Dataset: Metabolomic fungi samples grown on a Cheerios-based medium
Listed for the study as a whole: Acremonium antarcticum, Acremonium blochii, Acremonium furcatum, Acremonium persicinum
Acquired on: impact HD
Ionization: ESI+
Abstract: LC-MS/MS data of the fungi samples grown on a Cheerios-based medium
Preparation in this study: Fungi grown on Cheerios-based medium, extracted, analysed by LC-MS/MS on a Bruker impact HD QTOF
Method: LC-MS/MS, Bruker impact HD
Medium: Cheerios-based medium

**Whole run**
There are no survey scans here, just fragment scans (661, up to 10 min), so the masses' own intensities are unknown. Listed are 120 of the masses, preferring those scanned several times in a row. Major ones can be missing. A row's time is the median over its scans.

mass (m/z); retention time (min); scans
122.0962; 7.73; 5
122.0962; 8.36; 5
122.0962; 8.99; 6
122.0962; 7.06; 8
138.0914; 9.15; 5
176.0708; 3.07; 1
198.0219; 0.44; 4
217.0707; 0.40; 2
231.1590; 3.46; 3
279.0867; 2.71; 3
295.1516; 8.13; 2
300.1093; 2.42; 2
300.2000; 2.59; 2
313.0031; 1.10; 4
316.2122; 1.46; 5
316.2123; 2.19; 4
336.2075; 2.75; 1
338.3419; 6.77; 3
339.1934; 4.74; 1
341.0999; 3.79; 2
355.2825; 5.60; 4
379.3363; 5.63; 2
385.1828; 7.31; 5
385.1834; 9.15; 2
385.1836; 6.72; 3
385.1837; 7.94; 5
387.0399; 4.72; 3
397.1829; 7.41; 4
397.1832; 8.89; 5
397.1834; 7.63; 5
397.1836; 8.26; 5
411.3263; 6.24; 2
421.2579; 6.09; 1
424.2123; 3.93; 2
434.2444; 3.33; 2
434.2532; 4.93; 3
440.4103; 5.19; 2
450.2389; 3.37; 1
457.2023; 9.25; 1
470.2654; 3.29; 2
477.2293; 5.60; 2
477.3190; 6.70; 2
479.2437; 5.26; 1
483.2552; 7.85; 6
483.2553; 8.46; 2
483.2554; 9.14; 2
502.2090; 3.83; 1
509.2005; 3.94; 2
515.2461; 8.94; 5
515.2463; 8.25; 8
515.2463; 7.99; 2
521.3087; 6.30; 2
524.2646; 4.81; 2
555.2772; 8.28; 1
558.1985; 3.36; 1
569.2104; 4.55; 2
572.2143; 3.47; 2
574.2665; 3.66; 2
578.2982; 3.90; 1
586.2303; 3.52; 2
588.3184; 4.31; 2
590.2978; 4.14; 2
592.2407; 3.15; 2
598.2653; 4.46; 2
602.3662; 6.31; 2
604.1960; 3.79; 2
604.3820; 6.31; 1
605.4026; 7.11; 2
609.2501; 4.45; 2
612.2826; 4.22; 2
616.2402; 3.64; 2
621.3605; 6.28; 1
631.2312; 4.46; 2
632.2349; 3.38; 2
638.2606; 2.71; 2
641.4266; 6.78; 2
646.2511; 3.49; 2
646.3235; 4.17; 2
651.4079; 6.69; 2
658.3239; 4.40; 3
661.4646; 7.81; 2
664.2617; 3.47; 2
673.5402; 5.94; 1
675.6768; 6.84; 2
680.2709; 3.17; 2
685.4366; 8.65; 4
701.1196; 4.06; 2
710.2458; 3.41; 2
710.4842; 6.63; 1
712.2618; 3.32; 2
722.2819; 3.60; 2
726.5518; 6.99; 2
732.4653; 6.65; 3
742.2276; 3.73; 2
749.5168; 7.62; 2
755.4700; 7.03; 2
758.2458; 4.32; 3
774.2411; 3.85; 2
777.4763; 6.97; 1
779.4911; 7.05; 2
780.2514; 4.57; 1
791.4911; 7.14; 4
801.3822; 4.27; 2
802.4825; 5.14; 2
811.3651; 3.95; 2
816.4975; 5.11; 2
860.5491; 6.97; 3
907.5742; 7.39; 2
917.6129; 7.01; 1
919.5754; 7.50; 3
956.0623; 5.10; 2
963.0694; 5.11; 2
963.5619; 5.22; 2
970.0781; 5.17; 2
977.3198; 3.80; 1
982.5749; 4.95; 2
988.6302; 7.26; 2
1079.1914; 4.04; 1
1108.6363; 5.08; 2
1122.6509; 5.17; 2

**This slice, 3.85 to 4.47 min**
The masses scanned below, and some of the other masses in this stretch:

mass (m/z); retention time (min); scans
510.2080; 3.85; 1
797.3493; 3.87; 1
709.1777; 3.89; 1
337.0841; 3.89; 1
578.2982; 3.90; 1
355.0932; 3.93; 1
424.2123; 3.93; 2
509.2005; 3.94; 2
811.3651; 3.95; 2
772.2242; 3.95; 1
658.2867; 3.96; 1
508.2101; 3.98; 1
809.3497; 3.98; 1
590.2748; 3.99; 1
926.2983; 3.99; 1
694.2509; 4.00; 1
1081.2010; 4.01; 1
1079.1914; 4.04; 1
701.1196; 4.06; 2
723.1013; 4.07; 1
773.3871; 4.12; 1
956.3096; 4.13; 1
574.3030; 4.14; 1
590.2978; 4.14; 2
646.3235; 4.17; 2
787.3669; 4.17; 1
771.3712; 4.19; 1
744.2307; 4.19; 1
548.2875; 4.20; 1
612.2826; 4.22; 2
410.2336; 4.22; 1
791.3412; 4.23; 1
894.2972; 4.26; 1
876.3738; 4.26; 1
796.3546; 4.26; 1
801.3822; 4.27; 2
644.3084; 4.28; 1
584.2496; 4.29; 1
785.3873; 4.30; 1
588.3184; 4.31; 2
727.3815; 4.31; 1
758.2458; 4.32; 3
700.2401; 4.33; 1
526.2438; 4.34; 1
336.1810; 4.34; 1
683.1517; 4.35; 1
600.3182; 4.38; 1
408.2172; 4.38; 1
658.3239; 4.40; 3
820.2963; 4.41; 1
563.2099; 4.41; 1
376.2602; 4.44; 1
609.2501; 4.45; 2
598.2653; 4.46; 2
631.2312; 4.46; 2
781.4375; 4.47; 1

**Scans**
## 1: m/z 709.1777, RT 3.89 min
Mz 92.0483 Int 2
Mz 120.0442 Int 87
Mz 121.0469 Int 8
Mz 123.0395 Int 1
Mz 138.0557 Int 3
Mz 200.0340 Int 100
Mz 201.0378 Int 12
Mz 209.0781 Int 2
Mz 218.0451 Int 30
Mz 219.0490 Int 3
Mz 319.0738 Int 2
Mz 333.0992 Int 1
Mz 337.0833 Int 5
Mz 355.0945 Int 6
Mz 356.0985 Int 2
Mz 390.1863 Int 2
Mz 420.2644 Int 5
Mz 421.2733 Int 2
Tentative composition C36H29N4O12+. This ion alone may not settle the call. (p = 0.69).
Annotated peaks: 120.0442 = C7H6NO+ | 200.0340 = C11H6NO3+ | 218.0451 = C11H8NO4+

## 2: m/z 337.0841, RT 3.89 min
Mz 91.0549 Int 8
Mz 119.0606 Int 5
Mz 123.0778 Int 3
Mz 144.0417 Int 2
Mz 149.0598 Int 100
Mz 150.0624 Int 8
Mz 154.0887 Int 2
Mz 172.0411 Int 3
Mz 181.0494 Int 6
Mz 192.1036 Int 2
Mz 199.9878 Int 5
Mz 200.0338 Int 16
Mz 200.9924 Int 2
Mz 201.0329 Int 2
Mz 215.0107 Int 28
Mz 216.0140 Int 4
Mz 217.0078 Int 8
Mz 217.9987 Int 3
Likely formula C17H17ClO5 ([M+H]+, ion C17H18ClO5+). This scan alone may not settle the call. (p = 0.72).
Annotated peaks: 91.0549 = C7H7+ | 149.0598 = C9H9O2+ (C8H9ClO3 lost) | 181.0494 = C9H9O4+ (C8H9ClO lost) | 215.0107 = C9H8ClO4+ (C8H10O lost)

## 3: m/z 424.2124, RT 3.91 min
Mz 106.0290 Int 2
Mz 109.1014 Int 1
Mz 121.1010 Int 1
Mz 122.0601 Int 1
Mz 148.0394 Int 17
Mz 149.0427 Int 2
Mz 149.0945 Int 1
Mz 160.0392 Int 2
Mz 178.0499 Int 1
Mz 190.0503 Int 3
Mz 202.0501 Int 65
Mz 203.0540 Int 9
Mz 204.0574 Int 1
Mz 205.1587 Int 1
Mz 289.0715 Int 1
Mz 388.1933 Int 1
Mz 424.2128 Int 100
Likely formula C25H29NO5 ([M+H]+, ion C25H30NO5+). (p = 0.94).
Annotated peaks: 148.0394 = C8H6NO2+ | 202.0501 = C11H8NO3+ | 424.2128 = precursor

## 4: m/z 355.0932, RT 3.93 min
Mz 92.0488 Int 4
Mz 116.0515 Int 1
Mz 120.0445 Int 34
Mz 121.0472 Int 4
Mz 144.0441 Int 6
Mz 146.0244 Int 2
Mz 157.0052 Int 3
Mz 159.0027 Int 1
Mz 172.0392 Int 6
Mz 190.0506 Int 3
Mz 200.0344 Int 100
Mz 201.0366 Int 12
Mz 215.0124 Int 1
Likely formula C18H14N2O6 ([M+H]+, ion C18H15N2O6+). (p = 0.71). Likely class: Benzene and substituted derivatives.
Possible structures for C18H14N2O6 [M+H]+ (probability): O=C(C=CC(=O)Nc1ccccc1C(=O)O)Nc1ccccc1C(=O)O, p=39% | O=C(O)C=CC(=O)Nc1ccccc1C(=O)Nc1cccc(C(=O)O)c1, p=17% | O=C(O)c1ccccc1C(=O)NC=CNC(=O)c1ccccc1C(=O)O, p=4% | other, p=40%
Annotated peaks: 120.0445 = C7H6NO+ | 144.0441 = C9H6NO+ | 172.0392 = C10H6NO2+ (C8H9NO4 lost) | 200.0344 = C11H6NO3+ (C7H9NO3 lost)

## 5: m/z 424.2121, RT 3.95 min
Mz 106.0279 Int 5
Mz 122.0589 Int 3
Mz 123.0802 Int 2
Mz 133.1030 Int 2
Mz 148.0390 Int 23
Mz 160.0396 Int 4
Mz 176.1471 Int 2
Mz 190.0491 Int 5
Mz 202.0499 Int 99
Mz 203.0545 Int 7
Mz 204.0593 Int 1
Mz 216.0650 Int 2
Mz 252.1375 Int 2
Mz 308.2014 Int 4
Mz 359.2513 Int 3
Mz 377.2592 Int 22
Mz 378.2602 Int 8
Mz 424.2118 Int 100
Likely formula C25H29NO5 ([M+H]+, ion C25H30NO5+). (p = 0.92).
Annotated peaks: 106.0279 = C6H4NO+ | 148.0390 = C8H6NO2+ | 190.0491 = C10H8NO3+ | 202.0499 = C11H8NO3+ | 424.2118 = precursor

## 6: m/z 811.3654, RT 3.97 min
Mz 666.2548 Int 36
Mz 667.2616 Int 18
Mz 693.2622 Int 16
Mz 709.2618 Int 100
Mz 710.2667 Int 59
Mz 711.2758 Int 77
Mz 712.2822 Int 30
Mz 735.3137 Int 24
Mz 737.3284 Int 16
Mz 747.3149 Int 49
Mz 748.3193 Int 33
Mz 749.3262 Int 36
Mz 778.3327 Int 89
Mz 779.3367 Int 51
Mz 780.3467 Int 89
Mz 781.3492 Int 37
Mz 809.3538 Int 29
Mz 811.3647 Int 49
Neutral losses: CH4O to 779.3367.

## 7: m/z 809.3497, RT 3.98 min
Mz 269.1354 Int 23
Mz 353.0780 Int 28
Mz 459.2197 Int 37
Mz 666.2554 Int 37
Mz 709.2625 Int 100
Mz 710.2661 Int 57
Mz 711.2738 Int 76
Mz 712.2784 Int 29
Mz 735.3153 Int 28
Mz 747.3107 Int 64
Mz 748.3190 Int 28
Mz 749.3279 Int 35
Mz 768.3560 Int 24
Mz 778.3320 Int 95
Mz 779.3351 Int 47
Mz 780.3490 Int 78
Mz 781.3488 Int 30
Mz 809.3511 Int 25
Neutral losses: C2H4O2 to 749.3279.

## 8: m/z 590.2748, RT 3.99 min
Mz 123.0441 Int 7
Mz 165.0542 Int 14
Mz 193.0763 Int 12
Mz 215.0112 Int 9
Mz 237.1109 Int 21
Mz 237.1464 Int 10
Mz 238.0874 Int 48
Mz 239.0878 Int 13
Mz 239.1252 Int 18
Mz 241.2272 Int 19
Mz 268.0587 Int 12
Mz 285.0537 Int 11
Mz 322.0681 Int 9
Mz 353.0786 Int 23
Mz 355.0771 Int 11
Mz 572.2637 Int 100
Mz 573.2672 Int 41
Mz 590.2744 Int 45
Tentative formulas, best first: C26H44N3O10S+ 0.18. Neutral losses: H2O to 572.2637.

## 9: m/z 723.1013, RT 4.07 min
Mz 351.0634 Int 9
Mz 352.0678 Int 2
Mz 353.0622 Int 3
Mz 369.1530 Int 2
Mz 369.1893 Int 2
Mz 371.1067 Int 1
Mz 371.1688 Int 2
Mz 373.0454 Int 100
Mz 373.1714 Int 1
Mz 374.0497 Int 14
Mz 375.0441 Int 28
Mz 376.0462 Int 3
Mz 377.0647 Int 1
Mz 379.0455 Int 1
Tentative formulas, best first: C23H32O24P+ 0.12.

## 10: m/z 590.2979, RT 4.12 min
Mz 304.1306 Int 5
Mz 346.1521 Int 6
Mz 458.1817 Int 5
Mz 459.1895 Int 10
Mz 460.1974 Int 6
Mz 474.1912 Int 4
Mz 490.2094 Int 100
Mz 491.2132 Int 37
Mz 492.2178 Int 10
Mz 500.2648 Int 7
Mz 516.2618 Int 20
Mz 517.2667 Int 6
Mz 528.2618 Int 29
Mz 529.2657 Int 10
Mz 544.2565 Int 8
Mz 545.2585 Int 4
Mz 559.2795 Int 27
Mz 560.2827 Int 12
Tentative formulas, best first: C31H44NO10+ 0.12.

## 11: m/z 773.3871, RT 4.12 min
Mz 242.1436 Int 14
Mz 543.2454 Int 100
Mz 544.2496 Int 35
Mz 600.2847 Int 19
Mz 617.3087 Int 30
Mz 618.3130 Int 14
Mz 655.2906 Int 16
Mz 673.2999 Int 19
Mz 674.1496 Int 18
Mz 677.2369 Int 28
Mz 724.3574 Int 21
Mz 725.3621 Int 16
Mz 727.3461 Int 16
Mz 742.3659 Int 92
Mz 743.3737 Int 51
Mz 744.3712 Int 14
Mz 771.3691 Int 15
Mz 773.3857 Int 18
Neutral losses: CH2O to 743.3737, C2H6O to 727.3461.

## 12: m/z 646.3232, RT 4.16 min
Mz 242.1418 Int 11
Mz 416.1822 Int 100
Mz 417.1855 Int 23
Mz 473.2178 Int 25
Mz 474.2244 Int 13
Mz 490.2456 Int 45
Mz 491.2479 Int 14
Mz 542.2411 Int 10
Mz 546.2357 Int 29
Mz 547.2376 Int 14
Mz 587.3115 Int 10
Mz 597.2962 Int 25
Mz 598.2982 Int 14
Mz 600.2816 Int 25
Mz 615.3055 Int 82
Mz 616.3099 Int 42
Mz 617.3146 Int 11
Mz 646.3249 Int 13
Neutral losses: CH2O to 616.3099, C2H6O to 600.2816.

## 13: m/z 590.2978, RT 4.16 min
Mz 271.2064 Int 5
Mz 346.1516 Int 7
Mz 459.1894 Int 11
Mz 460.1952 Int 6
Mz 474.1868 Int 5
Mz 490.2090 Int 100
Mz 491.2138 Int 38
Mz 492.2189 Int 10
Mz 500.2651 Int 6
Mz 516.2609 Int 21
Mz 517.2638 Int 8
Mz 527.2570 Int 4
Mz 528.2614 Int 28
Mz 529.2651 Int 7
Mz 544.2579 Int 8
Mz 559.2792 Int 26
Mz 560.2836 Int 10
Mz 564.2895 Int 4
Tentative formulas, best first: C31H44NO10+ 0.27.

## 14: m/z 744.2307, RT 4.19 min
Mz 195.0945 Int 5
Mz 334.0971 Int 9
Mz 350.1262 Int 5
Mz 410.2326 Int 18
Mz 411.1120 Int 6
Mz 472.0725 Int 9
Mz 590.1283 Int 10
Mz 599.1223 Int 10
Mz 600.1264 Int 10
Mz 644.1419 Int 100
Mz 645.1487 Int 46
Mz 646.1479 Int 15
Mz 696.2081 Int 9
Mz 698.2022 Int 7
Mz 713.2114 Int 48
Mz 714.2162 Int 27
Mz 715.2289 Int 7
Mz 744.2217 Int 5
Tentative formulas, best first: C39H38NO14+ 0.13. Neutral losses: CH2O to 714.2162.

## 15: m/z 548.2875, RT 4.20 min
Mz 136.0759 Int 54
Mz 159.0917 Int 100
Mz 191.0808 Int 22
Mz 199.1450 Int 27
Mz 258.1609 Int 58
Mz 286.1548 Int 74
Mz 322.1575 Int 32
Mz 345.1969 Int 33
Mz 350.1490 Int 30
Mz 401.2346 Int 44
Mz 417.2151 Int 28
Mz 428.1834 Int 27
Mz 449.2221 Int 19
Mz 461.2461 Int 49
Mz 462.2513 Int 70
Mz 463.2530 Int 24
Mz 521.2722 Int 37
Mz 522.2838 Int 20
Tentative composition C30H38N5O5+. (p = 0.55).
Annotated peaks: 136.0759 = C8H10NO+ | 159.0917 = C10H11N2+ | 191.0808 = C10H11N2O2+ | 199.1450 = C10H19N2O2+ | 258.1609 = C15H20N3O+ | 286.1548 = C16H20N3O2+ | 345.1969 = C23H25N2O+ | 428.1834 = C27H26NO4+ (C3H12N4O lost) | 461.2461 = C28H33N2O4+ (C2H5N3O lost) | 462.2513 = C26H32N5O3+ (C4H6O2 lost) | 521.2722 = C29H37N4O5+ (HCN lost)

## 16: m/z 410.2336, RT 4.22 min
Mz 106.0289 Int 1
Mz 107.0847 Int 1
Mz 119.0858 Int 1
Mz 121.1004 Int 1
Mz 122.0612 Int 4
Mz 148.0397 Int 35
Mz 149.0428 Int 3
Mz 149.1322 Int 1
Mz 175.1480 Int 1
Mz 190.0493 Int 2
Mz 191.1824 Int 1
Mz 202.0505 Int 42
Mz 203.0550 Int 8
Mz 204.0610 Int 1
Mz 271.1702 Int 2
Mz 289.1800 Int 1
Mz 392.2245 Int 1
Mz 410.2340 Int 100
Tentatively deacetylpyripyropene E, CC12CCC3C(C)(C)C(O)CCC3(C)C1Cc1c(cc(-c3cccnc3)oc1=O)O2 or a related isomer (C25H31NO4, [M+H]+). (p = 0.51).
Possible structures for C25H31NO4 [M+H]+ (probability): deacetylpyripyropene E, CC12CCC3C(C)(C)C(O)CCC3(C)C1Cc1c(cc(-c3cccnc3)oc1=O)O2, p=41% | CC(=CCc1c(O)cc(-c2cccnc2)oc1=O)CCC=C(C)CCC1OC1(C)C, p=16% | other, p=43%
Annotated peaks: 122.0612 = C7H8NO+ | 148.0397 = C8H6NO2+ | 190.0493 = C10H8NO3+ | 202.0505 = C11H8NO3+ | 271.1702 = C18H23O2+ (C7H9NO2 lost) | 410.2340 = precursor

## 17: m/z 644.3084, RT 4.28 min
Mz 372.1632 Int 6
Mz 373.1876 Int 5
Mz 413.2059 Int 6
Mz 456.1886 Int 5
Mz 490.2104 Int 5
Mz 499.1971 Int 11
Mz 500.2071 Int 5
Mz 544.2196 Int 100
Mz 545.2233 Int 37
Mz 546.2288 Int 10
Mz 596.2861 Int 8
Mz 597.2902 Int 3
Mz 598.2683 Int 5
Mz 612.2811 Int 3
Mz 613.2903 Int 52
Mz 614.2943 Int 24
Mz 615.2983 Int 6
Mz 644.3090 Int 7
Tentative formulas, best first: C34H46NO11+ 0.15.

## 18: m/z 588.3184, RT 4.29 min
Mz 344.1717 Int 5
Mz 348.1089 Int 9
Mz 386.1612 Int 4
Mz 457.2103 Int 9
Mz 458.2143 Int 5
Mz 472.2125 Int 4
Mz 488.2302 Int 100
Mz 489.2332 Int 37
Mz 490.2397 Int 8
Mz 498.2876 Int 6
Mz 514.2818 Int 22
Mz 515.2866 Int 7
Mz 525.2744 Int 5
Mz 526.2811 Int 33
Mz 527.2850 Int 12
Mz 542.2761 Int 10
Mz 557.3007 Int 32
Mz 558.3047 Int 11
Tentative formulas, best first: C32H46NO9+ 0.18. Neutral losses: C2H6O to 542.2761.

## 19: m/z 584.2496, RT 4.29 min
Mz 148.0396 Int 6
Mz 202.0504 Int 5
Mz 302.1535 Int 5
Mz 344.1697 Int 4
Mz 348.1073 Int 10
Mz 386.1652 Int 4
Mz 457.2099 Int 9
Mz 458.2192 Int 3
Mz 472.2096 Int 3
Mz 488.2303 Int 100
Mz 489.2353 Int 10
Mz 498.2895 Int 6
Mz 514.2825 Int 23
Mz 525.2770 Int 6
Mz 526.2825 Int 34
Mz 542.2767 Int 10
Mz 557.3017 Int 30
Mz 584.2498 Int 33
Tentatively Pyripyropene A, CC(=O)OCC1(C)C(OC(C)=O)CCC2(C)C1CC(OC(C)=O)C1(C)Oc3cc(-c4cccnc4)oc(=O)c3C(O)C21 or a related isomer (C31H37NO10, [M+H]+).

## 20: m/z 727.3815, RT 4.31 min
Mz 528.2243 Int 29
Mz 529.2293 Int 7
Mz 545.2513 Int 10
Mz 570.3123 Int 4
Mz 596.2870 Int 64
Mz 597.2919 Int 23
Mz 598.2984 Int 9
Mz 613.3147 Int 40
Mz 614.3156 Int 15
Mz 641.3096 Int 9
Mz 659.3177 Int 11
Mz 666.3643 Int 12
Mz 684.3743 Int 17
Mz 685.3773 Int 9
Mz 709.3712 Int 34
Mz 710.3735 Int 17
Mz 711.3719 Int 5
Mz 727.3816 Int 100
Tentative formulas, best first: C39H55N2O11+ 0.19. Neutral losses: H2O to 709.3712, HNCO to 684.3743, C5H8 to 659.3177.

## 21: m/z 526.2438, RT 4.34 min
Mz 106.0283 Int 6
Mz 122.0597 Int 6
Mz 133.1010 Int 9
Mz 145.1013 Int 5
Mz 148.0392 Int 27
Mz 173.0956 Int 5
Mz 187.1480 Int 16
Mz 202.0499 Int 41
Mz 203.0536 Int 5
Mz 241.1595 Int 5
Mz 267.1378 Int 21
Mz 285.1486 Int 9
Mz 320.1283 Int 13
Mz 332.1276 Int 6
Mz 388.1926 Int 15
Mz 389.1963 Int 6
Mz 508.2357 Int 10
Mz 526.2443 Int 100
Tentatively CC(=O)OCC1(C)C(OC(C)=O)CCC2(C)C3C(O)c4c(cc(-c5cccnc5)oc4=O)OC3(C)CCC12 or a related isomer (C29H35NO8, [M+H]+). (p = 0.51). Likely class: Steroids and steroid derivatives.
Possible structures for C29H35NO8 [M+H]+ (probability): CC(=O)OCC1(C)C(OC(C)=O)CCC2(C)C3C(O)c4c(cc(-c5cccnc5)oc4=O)OC3(C)CCC12, p=40% | CC1(COC(=O)C2CC2)C(O)CCC2(C)C1CC(O)C1(C)Oc3cc(-c4cccnc4)oc(=O)c3C(O)C21, p=5% | other, p=55%
Annotated peaks: 106.0283 = C6H4NO+ | 122.0597 = C7H8NO+ | 133.1010 = C10H13+ | 145.1013 = C11H13+ | 148.0392 = C8H6NO2+ | 173.0956 = C12H13O+ | 187.1480 = C14H19+ | 202.0499 = C11H8NO3+ | 241.1595 = C17H21O+ | 267.1378 = C18H19O2+ | 285.1486 = C18H21O3+ | 320.1283 = C20H18NO3+ | 332.1276 = C21H18NO3+ (C8H18O5 lost) | 388.1926 = C25H26NO3+ (C4H10O5 lost) | 508.2357 = C29H34NO7+ (H2O lost) | 526.2443 = precursor

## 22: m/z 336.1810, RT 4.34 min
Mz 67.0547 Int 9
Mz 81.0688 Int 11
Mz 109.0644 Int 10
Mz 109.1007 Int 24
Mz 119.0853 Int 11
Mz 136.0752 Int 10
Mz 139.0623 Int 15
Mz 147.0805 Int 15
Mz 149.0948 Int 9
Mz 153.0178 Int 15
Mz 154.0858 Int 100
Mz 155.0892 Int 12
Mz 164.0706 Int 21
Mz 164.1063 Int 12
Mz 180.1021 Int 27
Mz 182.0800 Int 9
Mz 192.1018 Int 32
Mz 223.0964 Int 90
Likely formula C18H25NO5 ([M+H]+, ion C18H26NO5+). (p = 0.79).
Possible structures for C18H25NO5 [M+H]+ (probability): COc1ccc(OC)c(NC(=O)C2CCC(C)(C(=O)O)C2(C)C)c1, p=39% | other, p=61%
Annotated peaks: 67.0547 = C5H7+ | 81.0688 = C6H9+ | 109.0644 = C7H9O+ | 109.1007 = C8H13+ | 119.0853 = C9H11+ | 136.0752 = C8H10NO+ | 147.0805 = C10H11O+ (C8H15NO4 lost) | 153.0178 = C7H5O4+ (C11H21NO lost) | 154.0858 = C8H12NO2+ (C10H14O3 lost) | 164.0706 = C9H10NO2+ (C9H16O3 lost) | 164.1063 = C10H14NO+ (C8H12O4 lost) | 180.1021 = C10H14NO2+ (C8H12O3 lost) | 182.0800 = C9H12NO3+ (C9H14O2 lost) | 192.1018 = C11H14NO2+ (C7H12O3 lost) | 223.0964 = C12H15O4+ (C6H11NO lost)

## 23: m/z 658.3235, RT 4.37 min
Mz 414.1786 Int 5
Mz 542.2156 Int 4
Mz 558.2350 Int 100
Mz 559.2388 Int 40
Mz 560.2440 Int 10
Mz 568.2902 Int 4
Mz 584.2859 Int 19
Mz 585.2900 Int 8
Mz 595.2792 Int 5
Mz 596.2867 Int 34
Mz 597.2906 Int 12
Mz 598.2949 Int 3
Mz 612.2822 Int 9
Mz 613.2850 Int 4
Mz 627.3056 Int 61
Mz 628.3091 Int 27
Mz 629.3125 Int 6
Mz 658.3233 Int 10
Tentative formulas, best first: C35H48NO11+ 0.18.

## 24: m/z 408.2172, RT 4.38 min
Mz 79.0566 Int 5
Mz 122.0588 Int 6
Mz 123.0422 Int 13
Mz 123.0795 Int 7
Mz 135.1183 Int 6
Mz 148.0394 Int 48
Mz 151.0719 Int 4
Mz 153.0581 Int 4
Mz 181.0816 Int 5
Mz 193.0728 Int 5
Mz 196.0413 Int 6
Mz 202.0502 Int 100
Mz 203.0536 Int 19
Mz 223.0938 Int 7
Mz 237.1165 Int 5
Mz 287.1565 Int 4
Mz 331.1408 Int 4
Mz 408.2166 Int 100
Likely formula C25H29NO4 ([M+H]+, ion C25H30NO4+). (p = 0.81).
Annotated peaks: 122.0588 = C7H8NO+ | 123.0795 = C8H11O+ | 148.0394 = C8H6NO2+ | 202.0502 = C11H8NO3+ | 408.2166 = precursor

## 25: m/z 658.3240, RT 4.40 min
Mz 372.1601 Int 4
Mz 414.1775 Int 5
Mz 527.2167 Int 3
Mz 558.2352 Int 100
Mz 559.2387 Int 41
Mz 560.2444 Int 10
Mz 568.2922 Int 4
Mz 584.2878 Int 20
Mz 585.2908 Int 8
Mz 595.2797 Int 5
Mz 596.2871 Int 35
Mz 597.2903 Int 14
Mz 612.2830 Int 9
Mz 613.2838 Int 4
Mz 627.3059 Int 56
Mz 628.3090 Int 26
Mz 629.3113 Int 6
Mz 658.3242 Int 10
Tentative formulas, best first: C35H48NO11+ 0.22.

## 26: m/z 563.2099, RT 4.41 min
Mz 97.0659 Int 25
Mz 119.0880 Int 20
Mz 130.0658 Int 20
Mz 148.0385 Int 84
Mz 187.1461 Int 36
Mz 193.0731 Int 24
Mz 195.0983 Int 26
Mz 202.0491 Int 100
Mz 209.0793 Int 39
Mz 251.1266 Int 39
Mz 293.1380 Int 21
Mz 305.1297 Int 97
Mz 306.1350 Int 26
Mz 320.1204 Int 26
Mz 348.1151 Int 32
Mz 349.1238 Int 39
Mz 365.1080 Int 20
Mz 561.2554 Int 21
Fragments with one fitting formula: 130.0658 C9H8N+, 97.0659 C6H9O+. Commonly read as 130.0658 (indole methylene), though other structures fit.

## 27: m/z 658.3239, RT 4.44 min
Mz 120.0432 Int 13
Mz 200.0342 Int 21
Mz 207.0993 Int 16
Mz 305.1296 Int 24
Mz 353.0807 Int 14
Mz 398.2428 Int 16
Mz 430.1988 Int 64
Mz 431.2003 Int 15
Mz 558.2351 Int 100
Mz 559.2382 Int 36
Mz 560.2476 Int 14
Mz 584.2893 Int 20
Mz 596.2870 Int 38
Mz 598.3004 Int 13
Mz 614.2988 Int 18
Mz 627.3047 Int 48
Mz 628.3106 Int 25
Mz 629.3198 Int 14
Neutral losses: CH2O to 628.3106, C2H4O2 to 598.3004.

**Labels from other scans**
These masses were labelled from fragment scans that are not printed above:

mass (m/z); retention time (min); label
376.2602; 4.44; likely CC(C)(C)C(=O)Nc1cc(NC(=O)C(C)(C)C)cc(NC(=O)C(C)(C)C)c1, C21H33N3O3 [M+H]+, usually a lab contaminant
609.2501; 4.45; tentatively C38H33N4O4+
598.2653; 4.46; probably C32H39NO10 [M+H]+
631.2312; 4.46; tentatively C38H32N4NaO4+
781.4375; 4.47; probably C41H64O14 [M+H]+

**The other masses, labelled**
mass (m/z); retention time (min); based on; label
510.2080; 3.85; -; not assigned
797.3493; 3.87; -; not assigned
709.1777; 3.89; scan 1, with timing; probably [2M+H]+ of the molecule that gives 355.0932 (C18H14N2O6)
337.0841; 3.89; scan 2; probably C17H17ClO5 [M+H]+
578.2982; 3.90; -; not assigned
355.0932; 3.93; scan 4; probably C18H14N2O6 [M+H]+
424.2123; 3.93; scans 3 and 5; probably C25H29NO5 [M+H]+
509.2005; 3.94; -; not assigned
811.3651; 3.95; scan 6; not assigned
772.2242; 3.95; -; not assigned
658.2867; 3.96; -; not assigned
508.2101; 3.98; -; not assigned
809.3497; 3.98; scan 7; not assigned
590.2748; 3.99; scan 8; not assigned
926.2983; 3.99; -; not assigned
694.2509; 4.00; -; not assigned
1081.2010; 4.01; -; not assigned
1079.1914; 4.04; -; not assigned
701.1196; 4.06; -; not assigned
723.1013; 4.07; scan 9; not assigned
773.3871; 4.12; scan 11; not assigned
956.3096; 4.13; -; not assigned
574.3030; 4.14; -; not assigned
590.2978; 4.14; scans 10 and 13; not assigned
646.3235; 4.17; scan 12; not assigned
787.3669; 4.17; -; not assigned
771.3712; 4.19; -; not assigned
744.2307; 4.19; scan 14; not assigned
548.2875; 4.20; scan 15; tentatively C30H38N5O5+
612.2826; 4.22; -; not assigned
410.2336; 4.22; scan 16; tentatively deacetylpyripyropene E or an isomer, C25H31NO4 [M+H]+
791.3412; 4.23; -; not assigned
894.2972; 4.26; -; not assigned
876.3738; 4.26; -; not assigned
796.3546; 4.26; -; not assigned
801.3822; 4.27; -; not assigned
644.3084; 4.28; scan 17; not assigned
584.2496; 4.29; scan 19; tentatively Pyripyropene A or an isomer, C31H37NO10 [M+H]+
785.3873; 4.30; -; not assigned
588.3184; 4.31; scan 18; not assigned
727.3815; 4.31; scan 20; not assigned
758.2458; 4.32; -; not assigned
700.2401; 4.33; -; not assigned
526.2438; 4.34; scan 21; tentatively CC(=O)OCC1(C)C(OC(C)=O)CCC2(C)C3C(O)c4c(cc(-c5cccnc5)oc4=O)OC3(C)CCC12 or an isomer, C29H35NO8 [M+H]+
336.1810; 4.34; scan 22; probably C18H25NO5 [M+H]+
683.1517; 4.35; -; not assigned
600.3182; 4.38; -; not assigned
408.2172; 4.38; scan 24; probably C25H29NO4 [M+H]+
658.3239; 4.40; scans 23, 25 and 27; not assigned
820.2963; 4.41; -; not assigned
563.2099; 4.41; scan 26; not assigned

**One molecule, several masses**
- At 3.93 min, 2 masses probably come from one molecule, C18H14N2O6: 355.0932 [M+H]+ and 709.1777 [2M+H]+.